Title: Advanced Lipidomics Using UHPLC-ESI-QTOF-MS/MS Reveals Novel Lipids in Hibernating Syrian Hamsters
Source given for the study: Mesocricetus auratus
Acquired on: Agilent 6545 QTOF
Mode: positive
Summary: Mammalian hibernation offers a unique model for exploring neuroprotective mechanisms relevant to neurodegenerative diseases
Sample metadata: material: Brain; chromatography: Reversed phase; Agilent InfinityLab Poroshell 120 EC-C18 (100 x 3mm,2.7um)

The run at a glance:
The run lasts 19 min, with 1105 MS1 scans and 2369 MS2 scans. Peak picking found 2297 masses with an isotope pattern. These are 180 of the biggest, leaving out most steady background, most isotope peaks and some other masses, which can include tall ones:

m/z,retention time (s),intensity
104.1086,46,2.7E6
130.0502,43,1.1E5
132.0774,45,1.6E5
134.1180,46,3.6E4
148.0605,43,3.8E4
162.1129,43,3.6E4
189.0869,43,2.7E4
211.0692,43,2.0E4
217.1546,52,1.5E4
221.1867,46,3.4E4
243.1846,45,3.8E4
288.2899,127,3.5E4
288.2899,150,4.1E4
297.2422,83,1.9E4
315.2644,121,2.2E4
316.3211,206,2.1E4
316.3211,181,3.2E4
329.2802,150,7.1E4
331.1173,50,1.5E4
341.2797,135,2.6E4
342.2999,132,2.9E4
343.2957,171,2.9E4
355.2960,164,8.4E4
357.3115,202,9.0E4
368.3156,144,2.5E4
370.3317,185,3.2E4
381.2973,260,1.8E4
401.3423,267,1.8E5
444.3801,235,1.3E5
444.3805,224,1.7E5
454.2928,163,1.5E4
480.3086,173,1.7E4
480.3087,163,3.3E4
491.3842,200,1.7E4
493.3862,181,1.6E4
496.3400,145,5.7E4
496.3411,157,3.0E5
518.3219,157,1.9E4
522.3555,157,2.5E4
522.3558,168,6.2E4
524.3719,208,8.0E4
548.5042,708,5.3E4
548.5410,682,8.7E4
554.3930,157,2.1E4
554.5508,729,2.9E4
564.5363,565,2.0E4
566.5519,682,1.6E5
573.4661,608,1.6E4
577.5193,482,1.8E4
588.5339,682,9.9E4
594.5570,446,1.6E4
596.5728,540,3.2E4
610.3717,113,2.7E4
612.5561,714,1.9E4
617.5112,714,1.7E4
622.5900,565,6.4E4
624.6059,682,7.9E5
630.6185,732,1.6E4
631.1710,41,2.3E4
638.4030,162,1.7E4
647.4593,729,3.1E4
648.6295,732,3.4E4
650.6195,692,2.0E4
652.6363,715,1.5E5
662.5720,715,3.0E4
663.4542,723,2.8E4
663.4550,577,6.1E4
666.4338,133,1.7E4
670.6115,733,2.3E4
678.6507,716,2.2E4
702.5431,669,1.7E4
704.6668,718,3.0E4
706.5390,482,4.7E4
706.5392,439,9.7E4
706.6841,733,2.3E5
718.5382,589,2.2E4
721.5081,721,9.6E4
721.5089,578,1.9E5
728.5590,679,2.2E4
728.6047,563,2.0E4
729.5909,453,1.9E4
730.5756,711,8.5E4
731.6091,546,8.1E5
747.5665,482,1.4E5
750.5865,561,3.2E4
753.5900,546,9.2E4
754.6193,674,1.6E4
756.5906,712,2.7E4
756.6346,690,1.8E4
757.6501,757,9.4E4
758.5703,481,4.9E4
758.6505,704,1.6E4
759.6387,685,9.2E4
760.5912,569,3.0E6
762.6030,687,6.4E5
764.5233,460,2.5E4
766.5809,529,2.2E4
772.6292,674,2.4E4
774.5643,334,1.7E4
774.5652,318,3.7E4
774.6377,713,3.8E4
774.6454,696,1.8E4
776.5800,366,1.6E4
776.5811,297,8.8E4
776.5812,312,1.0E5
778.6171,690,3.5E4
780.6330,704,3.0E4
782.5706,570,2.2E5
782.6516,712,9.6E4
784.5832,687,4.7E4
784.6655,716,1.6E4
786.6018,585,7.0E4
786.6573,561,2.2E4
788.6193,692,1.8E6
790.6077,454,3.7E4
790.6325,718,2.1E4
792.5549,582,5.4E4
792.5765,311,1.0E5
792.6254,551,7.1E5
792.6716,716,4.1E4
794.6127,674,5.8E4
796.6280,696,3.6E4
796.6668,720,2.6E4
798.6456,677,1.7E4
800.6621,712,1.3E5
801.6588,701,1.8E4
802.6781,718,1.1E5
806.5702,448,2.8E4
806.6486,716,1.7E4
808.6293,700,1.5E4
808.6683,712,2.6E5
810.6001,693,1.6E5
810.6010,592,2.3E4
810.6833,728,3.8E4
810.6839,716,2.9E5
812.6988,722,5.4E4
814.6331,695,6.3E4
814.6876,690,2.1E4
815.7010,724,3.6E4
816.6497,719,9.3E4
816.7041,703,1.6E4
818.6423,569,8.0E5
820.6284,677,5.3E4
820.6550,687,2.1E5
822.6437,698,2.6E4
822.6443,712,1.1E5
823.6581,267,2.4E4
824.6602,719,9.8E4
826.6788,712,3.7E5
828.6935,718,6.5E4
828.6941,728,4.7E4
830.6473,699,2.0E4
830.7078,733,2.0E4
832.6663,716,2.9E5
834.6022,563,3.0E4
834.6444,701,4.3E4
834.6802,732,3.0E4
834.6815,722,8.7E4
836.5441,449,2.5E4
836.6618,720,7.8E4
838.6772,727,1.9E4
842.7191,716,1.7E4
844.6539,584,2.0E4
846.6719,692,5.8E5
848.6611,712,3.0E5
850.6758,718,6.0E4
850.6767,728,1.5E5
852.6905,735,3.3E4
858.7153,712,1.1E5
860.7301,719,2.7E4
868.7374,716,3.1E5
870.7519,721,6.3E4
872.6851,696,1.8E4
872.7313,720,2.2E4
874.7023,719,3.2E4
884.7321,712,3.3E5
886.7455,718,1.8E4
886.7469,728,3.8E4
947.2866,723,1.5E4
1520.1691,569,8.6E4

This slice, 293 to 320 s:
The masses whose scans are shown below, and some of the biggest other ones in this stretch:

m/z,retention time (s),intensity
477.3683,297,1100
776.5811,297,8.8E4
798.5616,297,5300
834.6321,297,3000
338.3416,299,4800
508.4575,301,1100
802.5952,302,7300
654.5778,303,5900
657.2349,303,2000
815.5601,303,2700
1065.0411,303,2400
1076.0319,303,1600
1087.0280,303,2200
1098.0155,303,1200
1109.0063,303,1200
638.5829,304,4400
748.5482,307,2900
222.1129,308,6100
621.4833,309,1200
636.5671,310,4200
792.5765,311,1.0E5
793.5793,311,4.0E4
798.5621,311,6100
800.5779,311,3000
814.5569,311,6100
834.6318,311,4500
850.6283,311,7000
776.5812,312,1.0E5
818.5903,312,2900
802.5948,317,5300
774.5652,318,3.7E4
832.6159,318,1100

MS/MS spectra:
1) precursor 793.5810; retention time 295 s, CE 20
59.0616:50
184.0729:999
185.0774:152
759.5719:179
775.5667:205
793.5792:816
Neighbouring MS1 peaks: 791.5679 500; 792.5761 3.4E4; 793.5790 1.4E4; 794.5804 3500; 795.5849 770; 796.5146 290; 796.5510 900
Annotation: Likely the lipid PC 34:1;O2 (C42H82NO10P, [M+H]+). What was isolated is the M+1 isotope of that ion.

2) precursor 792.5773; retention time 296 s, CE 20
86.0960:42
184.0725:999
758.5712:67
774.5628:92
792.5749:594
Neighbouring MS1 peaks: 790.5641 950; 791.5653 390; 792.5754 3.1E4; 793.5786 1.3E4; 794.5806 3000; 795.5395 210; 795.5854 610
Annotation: Likely the lipid PC 34:1;O2 (C42H82NO10P, [M+H]+).
Peak assignments:
  792.5749 precursor
  774.5628 C42H81NO9P+ (loss of H2O)
  184.0725 C5H15NO4P+
  86.0960 C5H12N+

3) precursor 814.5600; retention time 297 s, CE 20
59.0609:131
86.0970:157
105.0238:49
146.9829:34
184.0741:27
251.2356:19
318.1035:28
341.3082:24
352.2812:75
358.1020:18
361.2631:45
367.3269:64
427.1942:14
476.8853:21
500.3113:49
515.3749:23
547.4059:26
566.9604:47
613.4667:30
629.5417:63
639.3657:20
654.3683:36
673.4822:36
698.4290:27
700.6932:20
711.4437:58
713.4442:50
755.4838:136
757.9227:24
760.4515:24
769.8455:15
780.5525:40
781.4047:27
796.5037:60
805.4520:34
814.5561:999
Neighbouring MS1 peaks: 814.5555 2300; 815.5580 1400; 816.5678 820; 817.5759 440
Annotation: Comes out with scan 2, and the two masses fit one molecule, C42H82NO10P, as [M+H]+ there and [M+Na]+ here. That would make the ion C42H82NNaO10P+.

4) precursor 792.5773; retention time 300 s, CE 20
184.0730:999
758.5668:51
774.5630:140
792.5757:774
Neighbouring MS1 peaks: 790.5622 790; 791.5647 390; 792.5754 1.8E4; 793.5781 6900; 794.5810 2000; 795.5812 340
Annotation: Likely the lipid PC 34:1;O2 (C42H82NO10P, [M+H]+).
Peak assignments:
  792.5757 precursor
  774.5630 C42H81NO9P+ (loss of H2O)
  184.0730 C5H15NO4P+

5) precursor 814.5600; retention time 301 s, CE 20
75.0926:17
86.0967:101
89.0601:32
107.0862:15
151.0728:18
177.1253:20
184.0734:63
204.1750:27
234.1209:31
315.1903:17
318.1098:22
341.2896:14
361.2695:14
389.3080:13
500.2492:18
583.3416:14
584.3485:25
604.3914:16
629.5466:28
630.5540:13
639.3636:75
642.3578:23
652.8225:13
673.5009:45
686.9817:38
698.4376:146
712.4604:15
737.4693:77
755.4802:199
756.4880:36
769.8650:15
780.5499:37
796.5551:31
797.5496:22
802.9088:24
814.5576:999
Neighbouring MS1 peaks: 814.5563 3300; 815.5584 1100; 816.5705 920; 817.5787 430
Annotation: Elutes with scan 2, and together they fit one molecule, C42H82NO10P, as [M+H]+ there and [M+Na]+ here. So this ion is probably C42H82NNaO10P+.
Peak assignments:
  814.5576 precursor
  755.4802 C39H73NaO10P+ (loss of C3H9N)
  698.4376 C35H66NNaO9P+
  629.5466 C39H74NaO4+
  204.1750 C14H22N+
  177.1253 C10H18NaO+
  151.0728 C7H12NaO2+
  107.0862 C8H11+
  86.0967 C5H12N+

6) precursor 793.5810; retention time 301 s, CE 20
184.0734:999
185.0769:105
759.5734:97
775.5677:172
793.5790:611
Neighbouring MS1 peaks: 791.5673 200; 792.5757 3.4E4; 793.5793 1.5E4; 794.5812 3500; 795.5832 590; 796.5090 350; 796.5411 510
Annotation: Likely the lipid PC 34:1;O2 (C42H82NO10P, [M+H]+). What was isolated is the M+1 isotope of that ion.

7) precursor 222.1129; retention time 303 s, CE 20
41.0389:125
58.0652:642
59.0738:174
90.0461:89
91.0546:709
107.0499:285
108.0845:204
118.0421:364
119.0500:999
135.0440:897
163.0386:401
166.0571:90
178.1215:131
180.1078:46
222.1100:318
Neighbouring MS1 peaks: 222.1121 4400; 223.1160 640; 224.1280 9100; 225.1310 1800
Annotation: Ion formula C12H16NO3+; adduct and structure open. A better scan would help confirm this.
Peak assignments:
  222.1100 precursor
  163.0386 C9H7O3+ (loss of C3H9N)
  135.0440 C8H7O2+ (loss of C4H9NO)
  119.0500 C8H7O+
  118.0421 C8H6O+•
  107.0499 C7H7O+
  91.0546 C7H7+
  58.0652 C3H8N+
  41.0389 C3H5+

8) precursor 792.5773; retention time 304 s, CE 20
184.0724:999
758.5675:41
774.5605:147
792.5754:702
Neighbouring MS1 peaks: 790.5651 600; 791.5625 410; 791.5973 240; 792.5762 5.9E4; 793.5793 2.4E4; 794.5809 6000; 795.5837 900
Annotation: Likely the lipid PC 34:1;O2 (C42H82NO10P, [M+H]+).
Peak assignments:
  792.5754 precursor
  184.0724 C5H15NO4P+

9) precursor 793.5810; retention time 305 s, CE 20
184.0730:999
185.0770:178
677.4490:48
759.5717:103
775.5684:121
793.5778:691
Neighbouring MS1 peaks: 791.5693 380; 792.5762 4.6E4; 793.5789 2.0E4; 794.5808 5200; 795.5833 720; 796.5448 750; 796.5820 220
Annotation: Likely the lipid PC 34:1;O2 (C42H82NO10P, [M+H]+). What was isolated is the M+1 isotope of that ion.

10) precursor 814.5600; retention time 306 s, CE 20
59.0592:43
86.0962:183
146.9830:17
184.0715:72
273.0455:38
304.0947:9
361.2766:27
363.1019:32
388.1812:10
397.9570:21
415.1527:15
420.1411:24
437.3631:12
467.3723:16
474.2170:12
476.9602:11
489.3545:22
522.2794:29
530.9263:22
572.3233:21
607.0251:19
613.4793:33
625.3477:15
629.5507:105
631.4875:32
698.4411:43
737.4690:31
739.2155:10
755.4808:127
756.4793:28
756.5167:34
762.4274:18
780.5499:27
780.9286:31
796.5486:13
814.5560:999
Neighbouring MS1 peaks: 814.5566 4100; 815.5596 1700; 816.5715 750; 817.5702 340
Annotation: Elutes with scan 2, and together they fit one molecule, C42H82NO10P, as [M+H]+ there and [M+Na]+ here. That would make the ion C42H82NNaO10P+.
Peak assignments:
  814.5560 precursor
  796.5486 C42H80NNaO9P+ (loss of H2O)
  756.4793 C38H72NNaO10P+ (loss of C4H10)
  755.4808 C39H73NaO10P+ (loss of C3H9N)
  629.5507 C41H73O4+
  522.2794 C22H46NNaO9P+
  489.3545 C28H50NaO5+
  467.3723 C28H51O5+
  437.3631 C27H49O4+
  361.2766 C26H35N+•
  86.0962 C5H12N+

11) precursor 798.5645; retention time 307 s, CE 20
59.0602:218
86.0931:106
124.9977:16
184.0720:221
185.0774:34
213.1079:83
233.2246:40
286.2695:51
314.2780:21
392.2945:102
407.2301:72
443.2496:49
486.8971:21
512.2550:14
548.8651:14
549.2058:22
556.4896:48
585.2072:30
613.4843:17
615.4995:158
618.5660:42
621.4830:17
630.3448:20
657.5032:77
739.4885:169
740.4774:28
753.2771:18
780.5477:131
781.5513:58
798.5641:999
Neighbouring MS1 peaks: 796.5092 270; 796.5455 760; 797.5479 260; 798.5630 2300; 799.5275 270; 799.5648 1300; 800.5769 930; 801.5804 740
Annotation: Tentative composition C42H82NNaO9P+.
Peak assignments:
  798.5641 precursor
  780.5477 C42H80NNaO8P+ (loss of H2O)
  739.4885 C39H73NaO9P+ (loss of C3H9N)
  618.5660 C36H76NO6+
  615.4995 C39H67O5+
  613.4843 C39H65O5+
  407.2301 C22H33NO6+•
  392.2945 C27H38NO+

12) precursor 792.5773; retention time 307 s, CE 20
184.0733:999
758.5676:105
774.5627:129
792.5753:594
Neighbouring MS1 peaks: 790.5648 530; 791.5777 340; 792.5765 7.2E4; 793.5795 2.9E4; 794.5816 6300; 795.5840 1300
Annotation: Likely the lipid PC 34:1;O2 (C42H82NO10P, [M+H]+).
Peak assignments:
  792.5753 precursor
  774.5627 C42H81NO9P+ (loss of H2O)
  184.0733 C5H15NO4P+

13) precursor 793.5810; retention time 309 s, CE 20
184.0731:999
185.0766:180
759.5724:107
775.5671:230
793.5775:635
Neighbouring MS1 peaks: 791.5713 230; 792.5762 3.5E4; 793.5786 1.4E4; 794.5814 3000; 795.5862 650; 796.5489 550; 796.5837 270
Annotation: Likely the lipid PC 34:1;O2 (C42H82NO10P, [M+H]+). What was isolated is the M+1 isotope of that ion.

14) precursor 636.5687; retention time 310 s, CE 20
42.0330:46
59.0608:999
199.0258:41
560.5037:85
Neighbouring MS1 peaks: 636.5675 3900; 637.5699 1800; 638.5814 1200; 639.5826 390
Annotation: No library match. Tentative formulas, best first: C38H74N3O4+ 0.16. Small ions: 59.0608 C2H7N2+.

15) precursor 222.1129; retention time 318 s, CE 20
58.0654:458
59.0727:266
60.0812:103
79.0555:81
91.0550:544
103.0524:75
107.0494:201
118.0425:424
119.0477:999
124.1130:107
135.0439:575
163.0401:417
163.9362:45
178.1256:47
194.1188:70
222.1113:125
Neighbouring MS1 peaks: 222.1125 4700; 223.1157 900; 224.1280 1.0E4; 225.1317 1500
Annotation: Ion formula C12H16NO3+; adduct and structure open. A better scan would help confirm this.
Peak assignments:
  222.1113 precursor
  135.0439 C8H7O2+ (loss of C4H9NO)
  107.0494 C7H7O+
  91.0550 C7H7+
  60.0812 C3H10N+
  58.0654 C3H8N+

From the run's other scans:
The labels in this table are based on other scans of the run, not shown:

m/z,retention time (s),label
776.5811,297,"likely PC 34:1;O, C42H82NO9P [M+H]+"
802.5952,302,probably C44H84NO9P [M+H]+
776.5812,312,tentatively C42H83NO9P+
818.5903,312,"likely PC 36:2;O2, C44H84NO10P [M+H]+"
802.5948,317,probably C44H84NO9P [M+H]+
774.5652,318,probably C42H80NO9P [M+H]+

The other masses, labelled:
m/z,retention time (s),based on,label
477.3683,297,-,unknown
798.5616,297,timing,probably [M+Na]+ of the molecule that gives 776.5811 (likely PC 34:1;O)
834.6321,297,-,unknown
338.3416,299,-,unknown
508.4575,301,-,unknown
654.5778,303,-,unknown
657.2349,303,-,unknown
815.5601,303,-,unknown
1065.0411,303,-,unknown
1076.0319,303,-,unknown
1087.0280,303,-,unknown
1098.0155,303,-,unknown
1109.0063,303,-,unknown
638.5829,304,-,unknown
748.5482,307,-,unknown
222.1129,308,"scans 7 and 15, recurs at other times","probably C12H16NO3+ (perhaps background, or a peak's tail)"
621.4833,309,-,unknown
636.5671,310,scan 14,unknown
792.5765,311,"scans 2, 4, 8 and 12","likely PC 34:1;O2, C42H82NO10P [M+H]+"
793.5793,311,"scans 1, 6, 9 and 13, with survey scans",probably an isotope peak of 792.5765
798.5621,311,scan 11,tentatively C42H82NNaO9P+
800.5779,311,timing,probably [M+H-H2O]+ of the molecule that gives 818.5903 (likely PC 36:2;O2)
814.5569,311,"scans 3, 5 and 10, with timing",probably [M+Na]+ of the molecule that gives 792.5765 (likely PC 34:1;O2)
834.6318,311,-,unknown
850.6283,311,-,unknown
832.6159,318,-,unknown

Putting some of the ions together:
- At 297 s, 2 masses probably come from one molecule, likely PC 34:1;O (C42H82NO9P): 776.5811 [M+H]+ and 798.5616 [M+Na]+.
- At 311 s, 2 masses probably come from one molecule, likely PC 34:1;O2 (C42H82NO10P): 792.5765 [M+H]+ and 814.5569 [M+Na]+.
- At 312 s, 2 masses probably come from one molecule, likely PC 36:2;O2 (C44H84NO10P): 818.5903 [M+H]+ and 800.5779 [M+H-H2O]+.